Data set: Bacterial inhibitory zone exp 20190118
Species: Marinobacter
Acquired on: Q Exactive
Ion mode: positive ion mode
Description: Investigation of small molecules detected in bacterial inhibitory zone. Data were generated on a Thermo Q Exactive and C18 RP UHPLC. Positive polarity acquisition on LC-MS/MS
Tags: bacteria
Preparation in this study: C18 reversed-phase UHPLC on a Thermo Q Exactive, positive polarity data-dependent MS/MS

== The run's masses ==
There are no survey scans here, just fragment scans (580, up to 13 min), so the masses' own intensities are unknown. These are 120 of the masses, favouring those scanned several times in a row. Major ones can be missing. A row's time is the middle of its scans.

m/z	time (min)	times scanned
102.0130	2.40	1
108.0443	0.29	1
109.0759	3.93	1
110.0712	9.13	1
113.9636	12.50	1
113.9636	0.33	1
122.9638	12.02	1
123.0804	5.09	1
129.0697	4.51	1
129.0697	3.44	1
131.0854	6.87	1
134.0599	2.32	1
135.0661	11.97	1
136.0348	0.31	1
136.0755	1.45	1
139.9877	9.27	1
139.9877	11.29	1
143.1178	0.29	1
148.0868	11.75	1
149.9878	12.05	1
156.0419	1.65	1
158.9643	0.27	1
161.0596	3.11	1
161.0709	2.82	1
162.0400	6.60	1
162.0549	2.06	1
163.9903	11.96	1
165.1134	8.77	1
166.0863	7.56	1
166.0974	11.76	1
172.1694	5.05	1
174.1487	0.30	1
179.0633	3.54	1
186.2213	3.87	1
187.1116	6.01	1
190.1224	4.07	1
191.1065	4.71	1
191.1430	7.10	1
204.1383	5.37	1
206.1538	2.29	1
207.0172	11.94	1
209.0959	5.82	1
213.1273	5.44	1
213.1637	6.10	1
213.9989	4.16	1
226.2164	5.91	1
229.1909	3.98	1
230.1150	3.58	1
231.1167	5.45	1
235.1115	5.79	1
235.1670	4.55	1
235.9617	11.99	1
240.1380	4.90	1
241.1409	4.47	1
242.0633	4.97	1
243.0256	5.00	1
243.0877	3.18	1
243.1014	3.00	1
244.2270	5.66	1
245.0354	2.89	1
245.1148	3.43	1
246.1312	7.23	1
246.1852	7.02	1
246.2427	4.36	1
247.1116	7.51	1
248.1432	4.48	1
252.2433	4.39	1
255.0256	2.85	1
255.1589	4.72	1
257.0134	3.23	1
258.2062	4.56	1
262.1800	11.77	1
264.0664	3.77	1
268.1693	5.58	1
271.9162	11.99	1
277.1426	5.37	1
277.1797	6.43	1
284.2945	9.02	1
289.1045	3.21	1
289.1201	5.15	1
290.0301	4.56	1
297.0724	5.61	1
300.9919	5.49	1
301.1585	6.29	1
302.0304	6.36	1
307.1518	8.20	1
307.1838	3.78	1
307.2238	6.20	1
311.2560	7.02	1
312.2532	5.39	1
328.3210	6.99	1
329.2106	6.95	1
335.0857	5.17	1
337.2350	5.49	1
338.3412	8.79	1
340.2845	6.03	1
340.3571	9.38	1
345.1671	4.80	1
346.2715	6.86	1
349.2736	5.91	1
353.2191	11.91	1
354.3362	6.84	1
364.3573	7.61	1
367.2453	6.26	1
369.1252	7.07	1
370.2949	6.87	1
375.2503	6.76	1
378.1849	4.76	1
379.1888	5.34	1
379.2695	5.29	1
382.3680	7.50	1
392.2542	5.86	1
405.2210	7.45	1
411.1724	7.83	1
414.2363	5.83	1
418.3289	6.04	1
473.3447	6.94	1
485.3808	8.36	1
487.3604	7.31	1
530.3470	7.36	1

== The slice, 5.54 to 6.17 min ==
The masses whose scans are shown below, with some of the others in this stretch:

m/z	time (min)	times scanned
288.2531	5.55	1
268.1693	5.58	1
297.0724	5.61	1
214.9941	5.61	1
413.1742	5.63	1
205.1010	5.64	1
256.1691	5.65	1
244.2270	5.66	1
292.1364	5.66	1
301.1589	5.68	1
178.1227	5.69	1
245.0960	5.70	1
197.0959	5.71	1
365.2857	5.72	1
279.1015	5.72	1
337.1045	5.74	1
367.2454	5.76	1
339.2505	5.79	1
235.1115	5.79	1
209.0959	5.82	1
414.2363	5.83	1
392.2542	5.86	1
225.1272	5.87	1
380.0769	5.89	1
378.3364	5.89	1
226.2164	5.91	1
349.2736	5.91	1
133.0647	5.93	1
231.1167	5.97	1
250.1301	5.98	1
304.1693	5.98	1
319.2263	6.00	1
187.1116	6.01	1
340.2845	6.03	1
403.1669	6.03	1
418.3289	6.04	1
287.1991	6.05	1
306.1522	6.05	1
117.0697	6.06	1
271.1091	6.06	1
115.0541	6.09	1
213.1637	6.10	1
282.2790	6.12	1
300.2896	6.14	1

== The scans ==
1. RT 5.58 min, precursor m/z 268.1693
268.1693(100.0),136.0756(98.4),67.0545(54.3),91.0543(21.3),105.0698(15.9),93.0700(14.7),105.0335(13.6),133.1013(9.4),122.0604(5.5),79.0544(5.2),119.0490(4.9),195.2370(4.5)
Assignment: The ion is C18H22NO+. Class: Benzene and substituted derivatives.
Peak assignments: 67.0545 C5H7+ | 79.0544 C6H7+ | 91.0543 C7H7+ | 93.0700 C7H9+ | 105.0335 C7H5O+ | 105.0698 C8H9+ | 119.0490 C8H7O+ | 122.0604 C7H8NO+ | 133.1013 C10H13+ | 136.0756 C8H10NO+ | 268.1693 precursor

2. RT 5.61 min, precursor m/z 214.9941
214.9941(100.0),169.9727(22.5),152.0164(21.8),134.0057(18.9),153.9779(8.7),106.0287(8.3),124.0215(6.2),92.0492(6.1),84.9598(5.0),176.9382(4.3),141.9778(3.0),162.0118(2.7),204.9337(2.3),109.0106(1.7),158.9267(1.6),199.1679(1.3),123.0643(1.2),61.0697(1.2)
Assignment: The ion is C7H7N2O2S2+. Class: Benzothiazoles.
Peak assignments: 92.0492 C6H6N+ | 106.0287 C6H4NO+ | 109.0106 C6H5S+ | 124.0215 C6H6NS+ (CHNO2S lost) | 134.0057 C7H4NS+ (H3NO2S lost) | 141.9778 C5H4NS2+ (C2H3NO2 lost) | 152.0164 C7H6NOS+ (HNOS lost) | 153.9779 C6H4NS2+ (CH3NO2 lost) | 169.9727 C6H4NOS2+ (CH3NO lost) | 214.9941 precursor

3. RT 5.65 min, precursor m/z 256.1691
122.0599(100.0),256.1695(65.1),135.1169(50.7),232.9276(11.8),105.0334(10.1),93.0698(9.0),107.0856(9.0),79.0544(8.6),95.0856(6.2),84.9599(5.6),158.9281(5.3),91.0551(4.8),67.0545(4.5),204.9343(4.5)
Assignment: The ion is C17H22NO+. Class: Benzene and substituted derivatives.
Peak assignments: 67.0545 C5H7+ | 79.0544 C6H7+ | 91.0551 C7H7+ | 93.0698 C7H9+ | 95.0856 C7H11+ | 105.0334 C7H5O+ | 107.0856 C8H11+ | 122.0599 C7H8NO+ | 135.1169 C10H15+ | 256.1695 precursor

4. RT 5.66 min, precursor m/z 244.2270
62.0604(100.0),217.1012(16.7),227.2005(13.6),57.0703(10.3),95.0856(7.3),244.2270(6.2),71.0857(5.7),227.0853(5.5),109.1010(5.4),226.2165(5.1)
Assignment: Level 3: NAE 12:0 | C14H29NO2 | [M+H]+.
Peak assignments: 57.0703 C4H9+ | 62.0604 C2H8NO+ | 71.0857 C5H11+ | 95.0856 C7H11+ | 109.1010 C8H13+ | 226.2165 C14H28NO+ (H2O lost) | 227.2005 C14H27O2+ (NH3 lost) | 244.2270 precursor

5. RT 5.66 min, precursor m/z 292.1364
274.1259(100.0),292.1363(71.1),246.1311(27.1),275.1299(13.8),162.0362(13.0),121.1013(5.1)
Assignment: Likely formula C16H21NO2S ([M+H]+, ion C16H22NO2S+). Class: Benzothiazoles.
Peak assignments: 121.1013 C9H13+ | 162.0362 C9H8NS+ | 246.1311 C15H20NS+ (CH2O2 lost) | 274.1259 C16H20NOS+ (H2O lost) | 292.1363 precursor
Ranked candidates for C16H21NO2S [M+H]+: 0.22 O=C(O)CCCCCCCCc1nc2ccccc2s1 (in silico) | 0.78 something else

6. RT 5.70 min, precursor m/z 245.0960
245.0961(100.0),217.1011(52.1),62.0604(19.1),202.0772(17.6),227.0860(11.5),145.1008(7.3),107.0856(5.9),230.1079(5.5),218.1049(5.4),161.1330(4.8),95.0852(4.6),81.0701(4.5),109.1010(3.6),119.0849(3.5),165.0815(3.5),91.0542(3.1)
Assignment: Likely formula C18H12O ([M+H]+, ion C18H13O+).
Peak assignments: 91.0542 C7H7+ | 202.0772 C16H10+• | 217.1011 C17H13+ (CO lost) | 227.0860 C18H11+ (H2O lost) | 245.0961 precursor

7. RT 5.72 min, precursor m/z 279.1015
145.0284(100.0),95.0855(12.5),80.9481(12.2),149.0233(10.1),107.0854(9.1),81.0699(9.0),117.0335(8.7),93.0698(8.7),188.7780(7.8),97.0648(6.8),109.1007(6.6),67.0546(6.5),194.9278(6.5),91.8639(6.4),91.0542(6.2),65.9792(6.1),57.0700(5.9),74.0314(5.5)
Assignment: Best ion formula, uncertain: C18H15O3+.
Peak assignments: 67.0546 C5H7+ | 81.0699 C6H9+ | 91.0542 C7H7+ | 93.0698 C7H9+ | 97.0648 C6H9O+ | 117.0335 C8H5O+ | 145.0284 C9H5O2+ | 149.0233 C8H5O3+

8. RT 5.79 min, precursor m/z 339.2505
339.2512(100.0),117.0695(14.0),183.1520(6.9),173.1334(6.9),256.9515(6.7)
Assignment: Best ion formula, uncertain: C18H36NaO4+.
Peak assignments: 117.0695 C9H9+ | 173.1334 C13H17+ | 339.2512 precursor
Ranked candidates for C18H36O4 [M+Na]+: 0.11 9,10-Dihydroxystearic acid, CCCCCCCCC(O)C(O)CCCCCCCC(=O)O | 0.89 something else

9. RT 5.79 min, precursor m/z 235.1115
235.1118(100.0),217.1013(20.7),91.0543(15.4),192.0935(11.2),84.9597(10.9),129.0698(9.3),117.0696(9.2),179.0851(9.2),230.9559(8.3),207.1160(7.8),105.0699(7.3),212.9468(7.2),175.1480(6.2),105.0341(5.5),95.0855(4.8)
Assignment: The ion is C17H15O+.
Peak assignments: 91.0543 C7H7+ | 105.0341 C7H5O+ | 105.0699 C8H9+ | 117.0696 C9H9+ | 129.0698 C10H9+ | 179.0851 C14H11+ (C3H4O lost) | 192.0935 C15H12+• | 207.1160 C16H15+ (CO lost) | 217.1013 C17H13+ (H2O lost) | 235.1118 precursor

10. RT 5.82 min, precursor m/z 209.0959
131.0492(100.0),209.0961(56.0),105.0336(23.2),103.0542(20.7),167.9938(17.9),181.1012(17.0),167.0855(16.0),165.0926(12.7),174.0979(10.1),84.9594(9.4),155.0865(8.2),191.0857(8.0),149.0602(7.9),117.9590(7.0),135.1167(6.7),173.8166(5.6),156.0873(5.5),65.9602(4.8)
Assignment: Tentatively Chalcone, O=C(C=Cc1ccccc1)c1ccccc1 (C15H12O, [M+H]+). This spectrum alone may not be enough to confirm it.
Peak assignments: 103.0542 C8H7+ | 105.0336 C7H5O+ | 131.0492 C9H7O+ (C6H6 lost) | 167.0855 C13H11+ (C2H2O lost) | 181.1012 C14H13+ (CO lost) | 191.0857 C15H11+ (H2O lost) | 209.0961 precursor
Ranked candidates for C15H12O [M+H]+: 0.70 Chalcone, O=C(C=Cc1ccccc1)c1ccccc1 | 0.30 something else

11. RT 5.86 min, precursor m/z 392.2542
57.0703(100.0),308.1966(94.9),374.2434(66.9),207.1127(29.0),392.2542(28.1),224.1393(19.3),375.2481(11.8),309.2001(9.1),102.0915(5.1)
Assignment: Likely formula C21H33N3O4 ([M+H]+, ion C21H34N3O4+).
Peak assignments: 57.0703 C4H9+ | 102.0915 C5H12NO+ | 207.1127 C11H15N2O2+ | 224.1393 C11H18N3O2+ | 308.1966 C16H26N3O3+ (C5H8O lost) | 374.2434 C21H32N3O3+ (H2O lost) | 392.2542 precursor
Ranked candidates for C21H33N3O4 [M+H]+: 0.19 CC(C)(C)C(=O)Nc1cc(NC(=O)C(C)(C)C)c(O)c(NC(=O)C(C)(C)C)c1 (in silico) | 0.81 something else

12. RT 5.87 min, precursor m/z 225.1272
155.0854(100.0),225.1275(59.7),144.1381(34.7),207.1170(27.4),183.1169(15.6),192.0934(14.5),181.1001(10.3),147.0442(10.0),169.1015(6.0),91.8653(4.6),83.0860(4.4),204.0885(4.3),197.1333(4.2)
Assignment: The ion is C16H17O+.
Peak assignments: 83.0860 C6H11+ | 155.0854 C12H11+ (C4H6O lost) | 169.1015 C13H13+ (C3H4O lost) | 183.1169 C14H15+ (C2H2O lost) | 192.0934 C15H12+• | 197.1333 C15H17+ (CO lost) | 207.1170 C16H15+ (H2O lost) | 225.1275 precursor
Ranked candidates for C16H16O [M+H]+: 0.11 1-[4-(4-ethylphenyl)phenyl]ethanone, CCc1ccc(-c2ccc(C(C)=O)cc2)cc1 | 0.04 hexadeca-6,8-dien-10,12,14-triynal, CC#CC#CC#CC=CC=CCCCCC=O | 0.04 CC12CCCC13C(=CC2=O)Cc1ccccc13 | 0.81 something else

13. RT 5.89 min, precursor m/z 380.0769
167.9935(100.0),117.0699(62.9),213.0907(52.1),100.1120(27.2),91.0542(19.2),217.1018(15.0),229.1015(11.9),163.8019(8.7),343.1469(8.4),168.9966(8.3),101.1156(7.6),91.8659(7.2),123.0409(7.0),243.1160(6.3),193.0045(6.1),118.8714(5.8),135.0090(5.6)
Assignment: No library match. No formula scored well. By mass alone: 117.0699 C9H9+, 100.1120 C6H14N+, 91.0542 C7H7+.

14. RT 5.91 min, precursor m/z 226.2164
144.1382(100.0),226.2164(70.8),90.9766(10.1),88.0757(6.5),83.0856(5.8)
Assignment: The ion is C14H28NO+.
Peak assignments: 83.0856 C6H11+ | 88.0757 C4H10NO+ | 144.1382 C8H18NO+ (C6H10 lost) | 226.2164 precursor

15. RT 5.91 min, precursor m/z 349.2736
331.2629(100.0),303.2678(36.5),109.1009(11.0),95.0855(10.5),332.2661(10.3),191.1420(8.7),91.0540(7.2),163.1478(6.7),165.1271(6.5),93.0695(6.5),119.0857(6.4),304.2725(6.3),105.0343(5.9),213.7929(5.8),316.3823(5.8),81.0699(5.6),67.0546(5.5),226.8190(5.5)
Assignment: The ion is C22H37O3+.
Peak assignments: 67.0546 C5H7+ | 81.0699 C6H9+ | 91.0540 C7H7+ | 93.0695 C7H9+ | 95.0855 C7H11+ | 105.0343 C7H5O+ | 109.1009 C8H13+ | 119.0857 C9H11+ | 163.1478 C12H19+ | 165.1271 C11H17O+ | 303.2678 C21H35O+ (CH2O2 lost) | 331.2629 C22H35O2+ (H2O lost)

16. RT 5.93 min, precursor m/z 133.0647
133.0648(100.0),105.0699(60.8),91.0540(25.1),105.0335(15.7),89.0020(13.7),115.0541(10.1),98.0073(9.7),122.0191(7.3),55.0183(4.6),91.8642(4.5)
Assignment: The ion is C9H9O+.
Peak assignments: 55.0183 C3H3O+ (C6H6 lost) | 91.0540 C7H7+ (C2H2O lost) | 105.0335 C7H5O+ (C2H4 lost) | 105.0699 C8H9+ (CO lost) | 115.0541 C9H7+ (H2O lost) | 133.0648 precursor

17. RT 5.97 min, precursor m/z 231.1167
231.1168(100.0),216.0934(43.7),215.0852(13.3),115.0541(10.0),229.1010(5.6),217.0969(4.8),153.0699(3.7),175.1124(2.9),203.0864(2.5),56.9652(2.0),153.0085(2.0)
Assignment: The ion is C18H15+.
Peak assignments: 115.0541 C9H7+ | 153.0699 C12H9+ (C6H6 lost) | 203.0864 C16H11+ (C2H4 lost) | 215.0852 C17H11+ (CH4 lost) | 216.0934 C17H12+• | 231.1168 precursor

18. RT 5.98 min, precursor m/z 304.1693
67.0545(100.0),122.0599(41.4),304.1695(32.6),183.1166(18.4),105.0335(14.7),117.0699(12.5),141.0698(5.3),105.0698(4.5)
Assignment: The ion is C21H22NO+.
Peak assignments: 67.0545 C5H7+ | 105.0335 C7H5O+ | 105.0698 C8H9+ | 117.0699 C9H9+ | 122.0599 C7H8NO+ | 141.0698 C11H9+ | 183.1166 C14H15+ | 304.1695 precursor

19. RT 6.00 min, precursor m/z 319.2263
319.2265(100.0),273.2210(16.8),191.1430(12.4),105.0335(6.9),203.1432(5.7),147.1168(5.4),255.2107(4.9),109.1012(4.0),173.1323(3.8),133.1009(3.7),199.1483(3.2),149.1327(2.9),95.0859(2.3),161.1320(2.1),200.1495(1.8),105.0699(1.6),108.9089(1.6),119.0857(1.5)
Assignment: The ion is C20H31O3+. Class: Prenol lipids.
Peak assignments: 95.0859 C7H11+ | 105.0335 C7H5O+ | 105.0699 C8H9+ | 109.1012 C8H13+ | 119.0857 C9H11+ | 133.1009 C10H13+ | 147.1168 C11H15+ | 149.1327 C11H17+ | 161.1320 C12H17+ | 173.1323 C13H17+ | 191.1430 C13H19O+ | 199.1483 C15H19+ | 203.1432 C14H19O+ | 255.2107 C19H27+ (CH2O2 + H2O lost) | 273.2210 C19H29O+ (CH2O2 lost) | 319.2265 precursor

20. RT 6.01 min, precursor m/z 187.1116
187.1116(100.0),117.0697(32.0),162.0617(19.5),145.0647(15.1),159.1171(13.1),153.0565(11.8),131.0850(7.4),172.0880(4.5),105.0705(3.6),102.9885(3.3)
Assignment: The ion is C13H15O+.
Peak assignments: 105.0705 C8H9+ (C5H6O lost) | 117.0697 C9H9+ (C4H6O lost) | 131.0850 C10H11+ (C3H4O lost) | 145.0647 C10H9O+ (C3H6 lost) | 159.1171 C12H15+ (CO lost) | 172.0880 C12H12O+• | 187.1116 precursor

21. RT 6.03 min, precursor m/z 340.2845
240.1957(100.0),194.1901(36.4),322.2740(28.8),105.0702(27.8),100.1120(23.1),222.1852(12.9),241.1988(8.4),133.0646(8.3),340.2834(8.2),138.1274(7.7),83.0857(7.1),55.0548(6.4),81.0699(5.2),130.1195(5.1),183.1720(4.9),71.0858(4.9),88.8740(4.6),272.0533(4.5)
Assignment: Likely formula C20H37NO3 ([M+H]+, ion C20H38NO3+).
Peak assignments: 55.0548 C4H7+ | 71.0858 C5H11+ | 81.0699 C6H9+ | 83.0857 C6H11+ | 100.1120 C6H14N+ | 105.0702 C8H9+ | 133.0646 C9H9O+ | 138.1274 C9H16N+ | 194.1901 C13H24N+ | 222.1852 C14H24NO+ | 240.1957 C14H26NO2+ | 322.2740 C20H36NO2+ (H2O lost) | 340.2834 precursor

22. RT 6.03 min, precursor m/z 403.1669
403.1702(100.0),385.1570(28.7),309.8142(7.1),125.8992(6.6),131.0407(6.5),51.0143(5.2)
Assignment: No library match. Tentative formulas, best first: C23H28ClO4+ 0.28. Losses from the precursor: H2O to 385.1570.

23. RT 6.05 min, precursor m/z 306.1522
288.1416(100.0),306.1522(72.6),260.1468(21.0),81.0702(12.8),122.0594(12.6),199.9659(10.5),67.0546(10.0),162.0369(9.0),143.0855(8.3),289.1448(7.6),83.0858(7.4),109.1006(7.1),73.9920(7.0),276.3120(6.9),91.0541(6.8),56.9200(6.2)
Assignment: Likely formula C17H23NO2S ([M+H]+, ion C17H24NO2S+).
Peak assignments: 67.0546 C5H7+ | 81.0702 C6H9+ | 83.0858 C6H11+ | 91.0541 C7H7+ | 109.1006 C8H13+ | 122.0594 C7H8NO+ | 143.0855 C11H11+ | 162.0369 C9H8NS+ | 260.1468 C16H22NS+ (CH2O2 lost) | 288.1416 C17H22NOS+ (H2O lost) | 306.1522 precursor

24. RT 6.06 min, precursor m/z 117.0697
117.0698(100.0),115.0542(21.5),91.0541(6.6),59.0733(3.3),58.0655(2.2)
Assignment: The ion is C9H9+.

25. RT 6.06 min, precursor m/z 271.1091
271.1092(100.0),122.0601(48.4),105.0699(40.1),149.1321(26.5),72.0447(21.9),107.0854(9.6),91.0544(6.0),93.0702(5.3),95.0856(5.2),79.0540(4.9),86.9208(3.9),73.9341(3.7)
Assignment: The ion is C18H16NaO+. This ion alone may not settle the call.

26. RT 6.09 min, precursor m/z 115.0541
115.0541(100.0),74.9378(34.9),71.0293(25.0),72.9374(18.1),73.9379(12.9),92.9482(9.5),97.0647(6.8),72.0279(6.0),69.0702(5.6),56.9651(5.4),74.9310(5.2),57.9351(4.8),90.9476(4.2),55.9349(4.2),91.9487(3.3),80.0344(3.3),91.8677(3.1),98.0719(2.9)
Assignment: Best ion formula, uncertain: C9H7+. This ion alone may not settle the call.

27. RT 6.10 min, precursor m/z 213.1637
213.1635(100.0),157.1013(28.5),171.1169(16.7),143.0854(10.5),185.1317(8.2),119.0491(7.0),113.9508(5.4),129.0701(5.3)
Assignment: The ion is C16H21+.
Peak assignments: 129.0701 C10H9+ (C6H12 lost) | 143.0854 C11H11+ (C5H10 lost) | 157.1013 C12H13+ (C4H8 lost) | 171.1169 C13H15+ (C3H6 lost) | 185.1317 C14H17+ (C2H4 lost) | 213.1635 precursor

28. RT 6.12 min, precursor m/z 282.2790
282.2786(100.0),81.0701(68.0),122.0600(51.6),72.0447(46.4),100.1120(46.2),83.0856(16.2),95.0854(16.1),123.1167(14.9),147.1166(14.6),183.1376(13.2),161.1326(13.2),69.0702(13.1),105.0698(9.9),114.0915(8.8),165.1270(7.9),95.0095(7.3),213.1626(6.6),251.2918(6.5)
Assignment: Best ion formula, uncertain: C18H36NO+.
Peak assignments: 69.0702 C5H9+ | 72.0447 C3H6NO+ | 81.0701 C6H9+ | 83.0856 C6H11+ | 95.0854 C7H11+ | 100.1120 C6H14N+ | 105.0698 C8H9+ | 114.0915 C6H12NO+ | 123.1167 C9H15+ | 147.1166 C11H15+ | 282.2786 precursor

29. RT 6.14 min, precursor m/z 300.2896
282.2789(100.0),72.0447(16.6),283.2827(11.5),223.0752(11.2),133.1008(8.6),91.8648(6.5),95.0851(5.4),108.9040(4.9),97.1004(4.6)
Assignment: Likely formula C18H37NO2 ([M+H]+, ion C18H38NO2+).
Peak assignments: 72.0447 C3H6NO+ | 95.0851 C7H11+ | 97.1004 C7H13+ | 133.1008 C10H13+ | 282.2789 C18H36NO+ (H2O lost)
Ranked candidates for C18H37NO2 [M+H]+: 0.16 3-dehydro-sphinganine, CCCCCCCCCCCCCCCC(=O)C(N)CO | 0.07 CCCCCCCCCCCC(O)CC(=O)NCC(C)C (in silico) | 0.77 something else

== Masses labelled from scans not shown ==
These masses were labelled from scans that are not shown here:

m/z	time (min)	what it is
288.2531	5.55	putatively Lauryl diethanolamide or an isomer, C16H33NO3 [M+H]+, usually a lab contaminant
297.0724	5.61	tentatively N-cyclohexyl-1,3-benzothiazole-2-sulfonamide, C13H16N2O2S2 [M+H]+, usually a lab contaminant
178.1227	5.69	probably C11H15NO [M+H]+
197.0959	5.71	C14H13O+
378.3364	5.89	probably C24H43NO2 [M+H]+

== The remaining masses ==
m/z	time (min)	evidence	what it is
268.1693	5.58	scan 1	C18H22NO+
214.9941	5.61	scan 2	C7H7N2O2S2+
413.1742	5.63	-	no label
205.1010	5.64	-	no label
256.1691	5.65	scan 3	C17H22NO+
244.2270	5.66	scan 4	NAE 12:0, C14H29NO2 [M+H]+
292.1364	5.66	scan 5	probably C16H21NO2S [M+H]+
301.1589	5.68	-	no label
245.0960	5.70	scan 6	probably C18H12O [M+H]+
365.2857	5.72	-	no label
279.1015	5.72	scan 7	tentatively C18H15O3+
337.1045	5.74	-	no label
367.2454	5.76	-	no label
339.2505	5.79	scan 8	tentatively C18H36NaO4+
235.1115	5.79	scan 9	C17H15O+
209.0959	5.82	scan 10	tentatively Chalcone, C15H12O [M+H]+
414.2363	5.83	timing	probably [M+Na]+ of the molecule that gives 392.2542 (C21H33N3O4)
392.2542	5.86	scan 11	probably C21H33N3O4 [M+H]+
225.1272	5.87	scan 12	C16H17O+
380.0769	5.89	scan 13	no label
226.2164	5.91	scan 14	C14H28NO+
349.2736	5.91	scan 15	C22H37O3+
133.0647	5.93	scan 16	C9H9O+
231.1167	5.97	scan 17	C18H15+
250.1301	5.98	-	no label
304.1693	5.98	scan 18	C21H22NO+
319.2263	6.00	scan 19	C20H31O3+
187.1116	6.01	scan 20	C13H15O+
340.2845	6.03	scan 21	probably C20H37NO3 [M+H]+
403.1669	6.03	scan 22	no label
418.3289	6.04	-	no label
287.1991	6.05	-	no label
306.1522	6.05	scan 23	probably C17H23NO2S [M+H]+
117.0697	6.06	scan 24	probably C9H9+
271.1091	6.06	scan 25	probably C18H16NaO+
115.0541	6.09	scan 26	tentatively C9H7+
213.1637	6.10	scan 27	C16H21+
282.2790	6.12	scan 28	tentatively C18H36NO+
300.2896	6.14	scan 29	probably C18H37NO2 [M+H]+

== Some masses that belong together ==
- At 5.86 min, 2 masses probably come from one molecule, C21H33N3O4: 392.2542 [M+H]+ and 414.2363 [M+Na]+.